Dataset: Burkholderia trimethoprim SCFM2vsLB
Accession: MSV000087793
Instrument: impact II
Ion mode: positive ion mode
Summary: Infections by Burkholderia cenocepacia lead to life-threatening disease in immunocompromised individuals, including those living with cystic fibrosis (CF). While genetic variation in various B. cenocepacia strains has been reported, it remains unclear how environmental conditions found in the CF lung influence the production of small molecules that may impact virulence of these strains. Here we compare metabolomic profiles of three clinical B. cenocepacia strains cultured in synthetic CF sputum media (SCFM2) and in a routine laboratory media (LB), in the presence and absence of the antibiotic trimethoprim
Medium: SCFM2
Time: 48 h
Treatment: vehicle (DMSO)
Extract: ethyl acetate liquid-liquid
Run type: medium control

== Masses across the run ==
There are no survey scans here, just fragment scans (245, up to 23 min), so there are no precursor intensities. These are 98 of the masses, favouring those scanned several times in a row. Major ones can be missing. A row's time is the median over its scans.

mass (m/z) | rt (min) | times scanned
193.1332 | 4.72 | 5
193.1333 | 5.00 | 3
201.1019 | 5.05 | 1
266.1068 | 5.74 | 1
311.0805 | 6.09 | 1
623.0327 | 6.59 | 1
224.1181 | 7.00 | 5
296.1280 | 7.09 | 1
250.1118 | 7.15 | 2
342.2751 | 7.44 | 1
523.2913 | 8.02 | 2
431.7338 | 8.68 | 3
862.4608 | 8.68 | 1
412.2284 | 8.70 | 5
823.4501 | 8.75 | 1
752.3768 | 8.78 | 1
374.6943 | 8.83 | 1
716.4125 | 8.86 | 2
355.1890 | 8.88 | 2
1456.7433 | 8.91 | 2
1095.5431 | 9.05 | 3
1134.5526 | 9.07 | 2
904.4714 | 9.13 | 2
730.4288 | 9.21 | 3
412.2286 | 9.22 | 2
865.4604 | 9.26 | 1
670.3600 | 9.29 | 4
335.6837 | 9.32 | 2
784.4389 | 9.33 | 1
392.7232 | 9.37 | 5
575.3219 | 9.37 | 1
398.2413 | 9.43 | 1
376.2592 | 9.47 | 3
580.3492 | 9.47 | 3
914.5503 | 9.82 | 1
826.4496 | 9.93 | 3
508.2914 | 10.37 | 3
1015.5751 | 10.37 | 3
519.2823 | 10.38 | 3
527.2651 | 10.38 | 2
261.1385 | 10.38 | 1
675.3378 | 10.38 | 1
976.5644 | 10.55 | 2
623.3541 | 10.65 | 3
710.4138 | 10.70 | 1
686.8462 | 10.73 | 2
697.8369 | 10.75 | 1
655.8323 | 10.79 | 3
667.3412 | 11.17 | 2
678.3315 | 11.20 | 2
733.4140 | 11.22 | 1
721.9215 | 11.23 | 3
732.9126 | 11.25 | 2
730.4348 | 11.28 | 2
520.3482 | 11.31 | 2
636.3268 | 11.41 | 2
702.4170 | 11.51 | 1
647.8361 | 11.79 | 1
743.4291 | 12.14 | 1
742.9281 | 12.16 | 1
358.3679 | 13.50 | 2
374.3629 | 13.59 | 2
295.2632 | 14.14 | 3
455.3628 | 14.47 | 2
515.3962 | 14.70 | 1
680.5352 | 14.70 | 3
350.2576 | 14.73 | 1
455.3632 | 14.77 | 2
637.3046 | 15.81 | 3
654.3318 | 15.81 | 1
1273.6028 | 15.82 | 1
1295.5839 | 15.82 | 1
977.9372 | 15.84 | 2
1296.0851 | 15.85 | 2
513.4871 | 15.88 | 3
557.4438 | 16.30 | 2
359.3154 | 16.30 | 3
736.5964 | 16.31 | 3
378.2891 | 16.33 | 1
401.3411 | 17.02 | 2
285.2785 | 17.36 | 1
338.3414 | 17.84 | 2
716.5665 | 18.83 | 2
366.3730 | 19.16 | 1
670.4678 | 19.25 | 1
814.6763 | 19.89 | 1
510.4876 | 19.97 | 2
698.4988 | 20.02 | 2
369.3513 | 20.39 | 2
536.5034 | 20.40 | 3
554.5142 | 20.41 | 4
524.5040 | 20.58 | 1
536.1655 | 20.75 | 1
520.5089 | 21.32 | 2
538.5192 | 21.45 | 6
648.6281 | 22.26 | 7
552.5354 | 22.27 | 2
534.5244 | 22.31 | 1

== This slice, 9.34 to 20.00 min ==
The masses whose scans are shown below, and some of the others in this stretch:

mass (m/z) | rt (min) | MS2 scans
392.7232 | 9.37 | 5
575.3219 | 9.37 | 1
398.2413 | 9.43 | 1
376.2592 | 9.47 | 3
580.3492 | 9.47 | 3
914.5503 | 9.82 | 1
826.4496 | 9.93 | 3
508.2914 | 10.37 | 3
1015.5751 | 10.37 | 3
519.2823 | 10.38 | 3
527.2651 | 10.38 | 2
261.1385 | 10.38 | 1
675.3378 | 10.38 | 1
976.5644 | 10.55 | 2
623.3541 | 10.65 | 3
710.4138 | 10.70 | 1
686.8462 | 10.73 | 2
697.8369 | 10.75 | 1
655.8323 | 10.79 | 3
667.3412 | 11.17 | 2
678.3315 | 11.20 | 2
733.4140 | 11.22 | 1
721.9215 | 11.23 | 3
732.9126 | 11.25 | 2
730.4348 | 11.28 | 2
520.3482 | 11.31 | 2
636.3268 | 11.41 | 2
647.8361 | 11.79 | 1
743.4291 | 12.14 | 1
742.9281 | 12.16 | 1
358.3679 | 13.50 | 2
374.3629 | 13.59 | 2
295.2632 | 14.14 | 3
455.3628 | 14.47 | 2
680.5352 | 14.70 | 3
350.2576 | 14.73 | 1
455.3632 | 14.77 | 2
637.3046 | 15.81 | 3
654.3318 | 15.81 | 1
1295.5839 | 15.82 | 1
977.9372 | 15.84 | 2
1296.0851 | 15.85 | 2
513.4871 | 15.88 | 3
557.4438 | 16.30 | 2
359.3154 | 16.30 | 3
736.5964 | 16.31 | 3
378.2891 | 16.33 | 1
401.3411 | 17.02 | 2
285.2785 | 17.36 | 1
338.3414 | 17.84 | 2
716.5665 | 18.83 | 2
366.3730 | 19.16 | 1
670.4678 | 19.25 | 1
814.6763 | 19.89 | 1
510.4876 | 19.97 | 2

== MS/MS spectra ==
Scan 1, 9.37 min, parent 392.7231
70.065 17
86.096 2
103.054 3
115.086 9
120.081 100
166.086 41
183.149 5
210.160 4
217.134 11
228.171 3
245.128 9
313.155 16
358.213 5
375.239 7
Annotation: By mass alone: 115.086 C5H11N2O+, 70.065 C4H8N+.

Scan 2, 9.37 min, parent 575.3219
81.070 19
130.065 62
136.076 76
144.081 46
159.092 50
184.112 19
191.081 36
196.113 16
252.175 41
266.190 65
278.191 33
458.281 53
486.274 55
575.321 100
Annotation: Tentatively CC(C)=CCCC(C)=CCC12CC(C(=O)NC(C)C(=O)O)N(C(=O)C(N)Cc3ccc(O)cc3)C1Nc1ccccc12 or a related isomer (C33H42N4O5, [M+H]+). Estimated probability 0.50. Likely class: Carboxylic acids and derivatives.
Annotated peaks:
- 81.070 C6H9+
- 130.065 C9H8N+
- 136.076 C8H10NO+
- 144.081 C10H10N+
- 159.092 C10H11N2+
- 184.112 C13H14N+
- 191.081 C10H11N2O2+
- 196.113 C14H14N+
- 252.175 C18H22N+
- 266.190 C19H24N+
- 278.191 C20H24N+
- 458.281 C29H36N3O2+
- 486.274 C30H36N3O3+ (loss of C3H7NO2)
- 575.321 C33H43N4O5+ (precursor)

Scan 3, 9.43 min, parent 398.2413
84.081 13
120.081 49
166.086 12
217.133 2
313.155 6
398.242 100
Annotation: [M+Na]+ of C21H33N3O3; best candidate, uncertain: CC(C)(C)C(=O)Nc1cc(NC(=O)C(C)(C)C)cc(NC(=O)C(C)(C)C)c1. Another ion of the same compound would help confirm this. Estimated probability 0.56.
Annotated peaks:
- 84.081 C5H10N+
- 120.081 C8H10N+
- 166.086 C9H12NO2+
- 398.242 C21H33N3NaO3+ (precursor)

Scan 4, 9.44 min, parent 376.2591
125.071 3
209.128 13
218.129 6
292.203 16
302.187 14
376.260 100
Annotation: Elutes with scan 3, and the two masses fit one molecule, C21H33N3O3, as [M+Na]+ there and [M+H]+ here. [M+H]+ of C21H33N3O3, probably CC(C)(C)C(=O)Nc1cc(NC(=O)C(C)(C)C)cc(NC(=O)C(C)(C)C)c1. Estimated probability 0.72. Likely class: Benzene and substituted derivatives.
Chance of each structure for C21H33N3O3 [M+H]+:
- CC(C)(C)C(=O)Nc1cc(NC(=O)C(C)(C)C)cc(NC(=O)C(C)(C)C)c1, p=0.72
- something else, p=0.28
Annotated peaks:
- 125.071 C6H9N2O+
- 209.128 C11H17N2O2+
- 218.129 C12H16N3O+
- 302.187 C17H24N3O2+ (loss of C4H10O)
- 376.260 C21H34N3O3+ (precursor)

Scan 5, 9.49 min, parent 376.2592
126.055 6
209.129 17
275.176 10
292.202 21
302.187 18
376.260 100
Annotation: Comes out with scan 3, and the two masses fit one molecule, C21H33N3O3, as [M+Na]+ there and [M+H]+ here. [M+H]+ of C21H33N3O3; best candidate, uncertain: CC(C)(C)C(=O)Nc1cc(NC(=O)C(C)(C)C)cc(NC(=O)C(C)(C)C)c1. Estimated probability 0.66.
Chance of each structure for C21H33N3O3 [M+H]+:
- CC(C)(C)C(=O)Nc1cc(NC(=O)C(C)(C)C)cc(NC(=O)C(C)(C)C)c1, p=0.66
- something else, p=0.34
Annotated peaks:
- 126.055 C6H8NO2+
- 209.129 C11H17N2O2+
- 275.176 C16H23N2O2+
- 292.202 C16H26N3O2+ (loss of C5H8O)
- 302.187 C17H24N3O2+ (loss of C4H10O)
- 376.260 C21H34N3O3+ (precursor)

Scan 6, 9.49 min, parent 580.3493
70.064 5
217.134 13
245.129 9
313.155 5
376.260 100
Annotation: Ranked ion formulas (unconfirmed): C28H56NO7P2+ 0.12.

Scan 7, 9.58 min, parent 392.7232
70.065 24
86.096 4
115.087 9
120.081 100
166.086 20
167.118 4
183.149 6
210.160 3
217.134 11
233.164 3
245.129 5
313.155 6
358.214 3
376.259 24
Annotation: By mass alone: 115.087 C5H11N2O+, 70.065 C4H8N+.

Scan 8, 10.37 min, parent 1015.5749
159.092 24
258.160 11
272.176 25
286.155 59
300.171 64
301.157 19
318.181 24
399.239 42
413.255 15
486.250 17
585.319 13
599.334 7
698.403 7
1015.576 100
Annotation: Ion C56H75N10O8+, likely [M+H]+ of C56H74N10O8; structure open. Estimated probability 0.96.
Annotated peaks:
- 159.092 C10H11N2+
- 1015.576 C56H75N10O8+ (precursor)

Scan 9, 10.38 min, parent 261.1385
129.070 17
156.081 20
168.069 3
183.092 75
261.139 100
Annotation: Ion C18H17N2+, likely [M+H]+ of C18H16N2; structure open. Estimated probability 1.00.
Annotated peaks:
- 129.070 C10H9+
- 156.081 C11H10N+
- 183.092 C12H11N2+ (loss of C6H6)
- 261.139 C18H17N2+ (precursor)

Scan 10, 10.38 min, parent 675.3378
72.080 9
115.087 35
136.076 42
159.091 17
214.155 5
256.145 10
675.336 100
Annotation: By mass alone: 115.087 C5H11N2O+, 72.080 C4H10N+.

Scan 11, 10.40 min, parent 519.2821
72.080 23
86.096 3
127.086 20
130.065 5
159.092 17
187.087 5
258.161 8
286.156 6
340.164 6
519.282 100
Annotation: By mass alone: 86.096 C5H12N+, 72.080 C4H10N+.

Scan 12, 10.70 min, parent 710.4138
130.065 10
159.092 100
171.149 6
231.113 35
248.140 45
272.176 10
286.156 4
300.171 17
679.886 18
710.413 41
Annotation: No annotation.

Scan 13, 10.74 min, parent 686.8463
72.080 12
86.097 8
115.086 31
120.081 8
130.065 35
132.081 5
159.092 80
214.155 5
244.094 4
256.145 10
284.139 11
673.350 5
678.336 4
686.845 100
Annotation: By mass alone: 132.081 C9H10N+, 115.086 C5H11N2O+, 86.097 C5H12N+, 72.080 C4H10N+.

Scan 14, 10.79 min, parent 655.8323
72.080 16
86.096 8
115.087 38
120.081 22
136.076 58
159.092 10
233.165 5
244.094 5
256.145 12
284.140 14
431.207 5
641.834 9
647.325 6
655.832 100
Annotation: By mass alone: 115.087 C5H11N2O+, 86.096 C5H12N+, 72.080 C4H10N+.

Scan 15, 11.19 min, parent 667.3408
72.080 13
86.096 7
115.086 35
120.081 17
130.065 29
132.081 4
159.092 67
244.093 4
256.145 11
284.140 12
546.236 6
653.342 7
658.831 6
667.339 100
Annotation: By mass alone: 115.086 C5H11N2O+, 86.096 C5H12N+, 72.080 C4H10N+.

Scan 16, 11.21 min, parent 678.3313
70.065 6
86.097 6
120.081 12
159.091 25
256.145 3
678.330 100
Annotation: By mass alone: 86.097 C5H12N+, 70.065 C4H8N+.

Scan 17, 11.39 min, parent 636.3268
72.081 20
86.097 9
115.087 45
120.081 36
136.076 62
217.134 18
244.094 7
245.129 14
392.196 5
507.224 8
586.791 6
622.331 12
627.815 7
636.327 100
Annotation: By mass alone: 115.087 C5H11N2O+, 86.097 C5H12N+, 72.081 C4H10N+.

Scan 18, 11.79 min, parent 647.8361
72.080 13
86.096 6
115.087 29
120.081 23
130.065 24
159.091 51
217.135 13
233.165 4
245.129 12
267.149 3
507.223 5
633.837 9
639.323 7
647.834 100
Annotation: By mass alone: 115.087 C5H11N2O+, 86.096 C5H12N+, 72.080 C4H10N+.

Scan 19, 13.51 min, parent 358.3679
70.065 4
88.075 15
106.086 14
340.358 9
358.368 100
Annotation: The ion is C22H48NO2+. Estimated probability 1.00.
Annotated peaks:
- 340.358 C22H46NO+ (loss of H2O)
- 358.368 C22H48NO2+ (precursor)

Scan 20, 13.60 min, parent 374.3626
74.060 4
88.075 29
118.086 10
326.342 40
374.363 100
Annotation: Tentatively N,N-bis(2-hydroxyethyl)octadecan-1-amine oxide, CCCCCCCCCCCCCCCCCC[N+]([O-])(CCO)CCO or a related isomer (C22H47NO3, [M+H]+). Estimated probability 0.57. Likely class: Organonitrogen compounds.
Annotated peaks:
- 74.060 C3H8NO+
- 88.075 C4H10NO+
- 118.086 C5H12NO2+
- 326.342 C21H44NO+ (loss of CH4O2)
- 374.363 C22H48NO3+ (precursor)

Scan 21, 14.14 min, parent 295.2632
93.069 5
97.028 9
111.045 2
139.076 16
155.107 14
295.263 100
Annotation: Ion formula probably C19H35O2+. Estimated probability 0.59.
Annotated peaks:
- 93.069 C7H9+
- 97.028 C5H5O2+
- 111.045 C6H7O2+
- 139.076 C8H11O2+
- 155.107 C9H15O2+
- 295.263 C19H35O2+ (precursor)

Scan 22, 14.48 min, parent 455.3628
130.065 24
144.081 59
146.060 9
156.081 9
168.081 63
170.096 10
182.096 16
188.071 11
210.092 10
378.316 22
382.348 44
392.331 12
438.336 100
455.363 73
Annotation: Ion C29H47N2O2+, likely [M+H]+ of C29H46N2O2; structure open. Estimated probability 0.96.
Chance of each structure for C29H46N2O2 [M+H]+:
- CCCCCCCCCCCCCCCCCC1NC(C(=O)O)Cc2c1[nH]c1ccccc21 (in silico), p=0.20
- something else, p=0.80
Annotated peaks:
- 130.065 C9H8N+
- 144.081 C10H10N+
- 146.060 C9H8NO+
- 156.081 C11H10N+
- 168.081 C12H10N+
- 170.096 C12H12N+
- 182.096 C13H12N+
- 188.071 C11H10NO2+
- 210.092 C14H12NO+
- 378.316 C27H40N+ (loss of C2H7NO2)
- 382.348 C27H44N+ (loss of C2H3NO2)
- 392.331 C28H42N+ (loss of CH5NO2)
- 438.336 C29H44NO2+ (loss of NH3)
- 455.363 C29H47N2O2+ (precursor)

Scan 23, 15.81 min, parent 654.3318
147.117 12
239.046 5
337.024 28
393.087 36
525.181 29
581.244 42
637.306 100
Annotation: [M+NH4]+ of C33H50O8P2; best candidate, uncertain: CC(C)(C)c1ccc(OP2(=O)OCC3(CO2)COP(=O)(Oc2ccc(C(C)(C)C)cc2C(C)(C)C)OC3)c(C(C)(C)C)c1. Estimated probability 0.66. Likely class: Organic phosphoric acids and derivatives.
Chance of each structure for C33H50O8P2 [M+NH4]+:
- CC(C)(C)c1ccc(OP2(=O)OCC3(CO2)COP(=O)(Oc2ccc(C(C)(C)C)cc2C(C)(C)C)OC3)c(C(C)(C)C)c1, p=0.66
- something else, p=0.34
Annotated peaks:
- 147.117 C11H15+
- 393.087 C15H23O8P2+
- 525.181 C25H35O8P2+
- 581.244 C29H43O8P2+ (loss of C4H11N)
- 637.306 C33H51O8P2+ (loss of NH3)

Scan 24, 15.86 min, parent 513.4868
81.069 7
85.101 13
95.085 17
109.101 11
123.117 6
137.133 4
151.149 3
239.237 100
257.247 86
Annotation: The ion is C32H65O4+. Estimated probability 1.00.
Annotated peaks:
- 81.069 C6H9+
- 85.101 C6H13+
- 95.085 C7H11+
- 109.101 C8H13+
- 123.117 C9H15+
- 137.133 C10H17+
- 239.237 C16H31O+
- 257.247 C16H33O2+

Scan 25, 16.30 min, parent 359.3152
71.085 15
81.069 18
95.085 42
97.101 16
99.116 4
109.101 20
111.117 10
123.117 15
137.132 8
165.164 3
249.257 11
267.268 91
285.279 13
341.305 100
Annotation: [M+H]+ of C21H42O4. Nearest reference: MG 18:0; the fit is partial. Class: monoacylglycerol.
Annotated peaks:
- 71.085 C5H11+
- 81.069 C6H9+
- 95.085 C7H11+
- 97.101 C7H13+
- 99.116 C7H15+
- 109.101 C8H13+
- 111.117 C8H15+
- 123.117 C9H15+
- 137.132 C10H17+
- 165.164 C12H21+
- 249.257 C18H33+
- 267.268 C18H35O+ (loss of C3H8O3)
- 285.279 C18H37O2+ (loss of C3H6O2)
- 341.305 C21H41O3+ (loss of H2O)

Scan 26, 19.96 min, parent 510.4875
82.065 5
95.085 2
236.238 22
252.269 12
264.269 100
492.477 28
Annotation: A weak lead: Cer 32:1;O2, C32H63NO3, [M+H]+. Estimated probability 0.56.
Annotated peaks:
- 82.065 C5H8N+
- 236.238 C16H30N+
- 252.269 C17H34N+
- 264.269 C18H34N+
- 492.477 C32H62NO2+ (loss of H2O)

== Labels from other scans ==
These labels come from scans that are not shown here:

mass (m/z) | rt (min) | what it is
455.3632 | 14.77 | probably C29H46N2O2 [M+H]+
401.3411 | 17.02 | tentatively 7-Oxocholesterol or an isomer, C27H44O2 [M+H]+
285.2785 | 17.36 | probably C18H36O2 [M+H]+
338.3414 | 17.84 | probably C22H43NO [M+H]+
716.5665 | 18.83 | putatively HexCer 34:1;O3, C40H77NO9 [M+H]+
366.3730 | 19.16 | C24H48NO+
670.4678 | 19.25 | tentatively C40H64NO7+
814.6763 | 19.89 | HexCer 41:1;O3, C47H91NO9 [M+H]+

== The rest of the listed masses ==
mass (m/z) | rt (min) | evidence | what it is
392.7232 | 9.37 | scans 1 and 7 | unassigned
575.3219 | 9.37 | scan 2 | tentatively CC(C)=CCCC(C)=CCC12CC(C(=O)NC(C)C(=O)O)N(C(=O)C(N)Cc3ccc(O)cc3)C1Nc1ccccc12 or an isomer, C33H42N4O5 [M+H]+
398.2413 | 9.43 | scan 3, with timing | probably [M+Na]+ of the molecule that gives 376.2592 (C21H33N3O3), usually a lab contaminant
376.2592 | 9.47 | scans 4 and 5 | likely CC(C)(C)C(=O)Nc1cc(NC(=O)C(C)(C)C)cc(NC(=O)C(C)(C)C)c1, C21H33N3O3 [M+H]+, usually a lab contaminant
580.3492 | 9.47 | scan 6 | unassigned
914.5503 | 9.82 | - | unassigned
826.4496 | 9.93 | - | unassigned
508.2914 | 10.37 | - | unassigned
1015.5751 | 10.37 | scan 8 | probably C56H74N10O8 [M+H]+
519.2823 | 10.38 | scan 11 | unassigned
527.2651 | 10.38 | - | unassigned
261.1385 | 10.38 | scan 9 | probably C18H16N2 [M+H]+
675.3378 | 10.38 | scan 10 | unassigned
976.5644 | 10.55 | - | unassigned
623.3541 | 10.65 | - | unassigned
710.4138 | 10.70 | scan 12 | unassigned
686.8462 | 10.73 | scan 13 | unassigned
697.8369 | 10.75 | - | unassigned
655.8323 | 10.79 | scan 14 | unassigned
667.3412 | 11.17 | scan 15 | unassigned
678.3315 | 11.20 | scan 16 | unassigned
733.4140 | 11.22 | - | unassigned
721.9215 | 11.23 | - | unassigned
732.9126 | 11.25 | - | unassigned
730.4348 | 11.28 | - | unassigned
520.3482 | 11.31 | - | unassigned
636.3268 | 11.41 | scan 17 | unassigned
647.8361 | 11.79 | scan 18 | unassigned
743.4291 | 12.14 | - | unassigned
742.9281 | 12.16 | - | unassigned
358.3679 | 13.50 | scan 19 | C22H48NO2+
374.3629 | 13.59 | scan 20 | tentatively N,N-bis(2-hydroxyethyl)octadecan-1-amine oxide or an isomer, C22H47NO3 [M+H]+, usually a lab contaminant
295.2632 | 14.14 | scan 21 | tentatively C19H35O2+
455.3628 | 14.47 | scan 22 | probably C29H46N2O2 [M+H]+
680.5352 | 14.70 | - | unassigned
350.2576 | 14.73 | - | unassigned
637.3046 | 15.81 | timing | probably [M+H]+ of the molecule that gives 654.3318 (C33H50O8P2), usually a lab contaminant
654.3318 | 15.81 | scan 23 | tentatively CC(C)(C)c1ccc(OP2(=O)OCC3(CO2)COP(=O)(Oc2ccc(C(C)(C)C)cc2C(C)(C)C)OC3)c(C(C)(C)C)c1, C33H50O8P2 [M+NH4]+, usually a lab contaminant
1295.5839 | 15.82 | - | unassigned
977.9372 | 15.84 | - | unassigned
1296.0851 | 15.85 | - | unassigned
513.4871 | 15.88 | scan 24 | C32H65O4+
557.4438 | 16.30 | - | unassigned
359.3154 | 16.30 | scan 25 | tentatively MG 18:0 or an isomer, C21H42O4 [M+H]+
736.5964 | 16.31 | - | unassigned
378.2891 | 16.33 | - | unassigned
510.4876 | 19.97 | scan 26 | tentatively Cer 32:1;O2, C32H63NO3 [M+H]+

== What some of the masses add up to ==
- At 9.47 min, 2 masses probably come from one molecule, likely CC(C)(C)C(=O)Nc1cc(NC(=O)C(C)(C)C)cc(NC(=O)C(C)(C)C)c1 (C21H33N3O3), usually a lab contaminant: 376.2592 [M+H]+ and 398.2413 [M+Na]+.
- At 15.81 min, 2 masses probably come from one molecule, tentatively CC(C)(C)c1ccc(OP2(=O)OCC3(CO2)COP(=O)(Oc2ccc(C(C)(C)C)cc2C(C)(C)C)OC3)c(C(C)(C)C)c1 (C33H50O8P2), usually a lab contaminant: 654.3318 [M+NH4]+ and 637.3046 [M+H]+.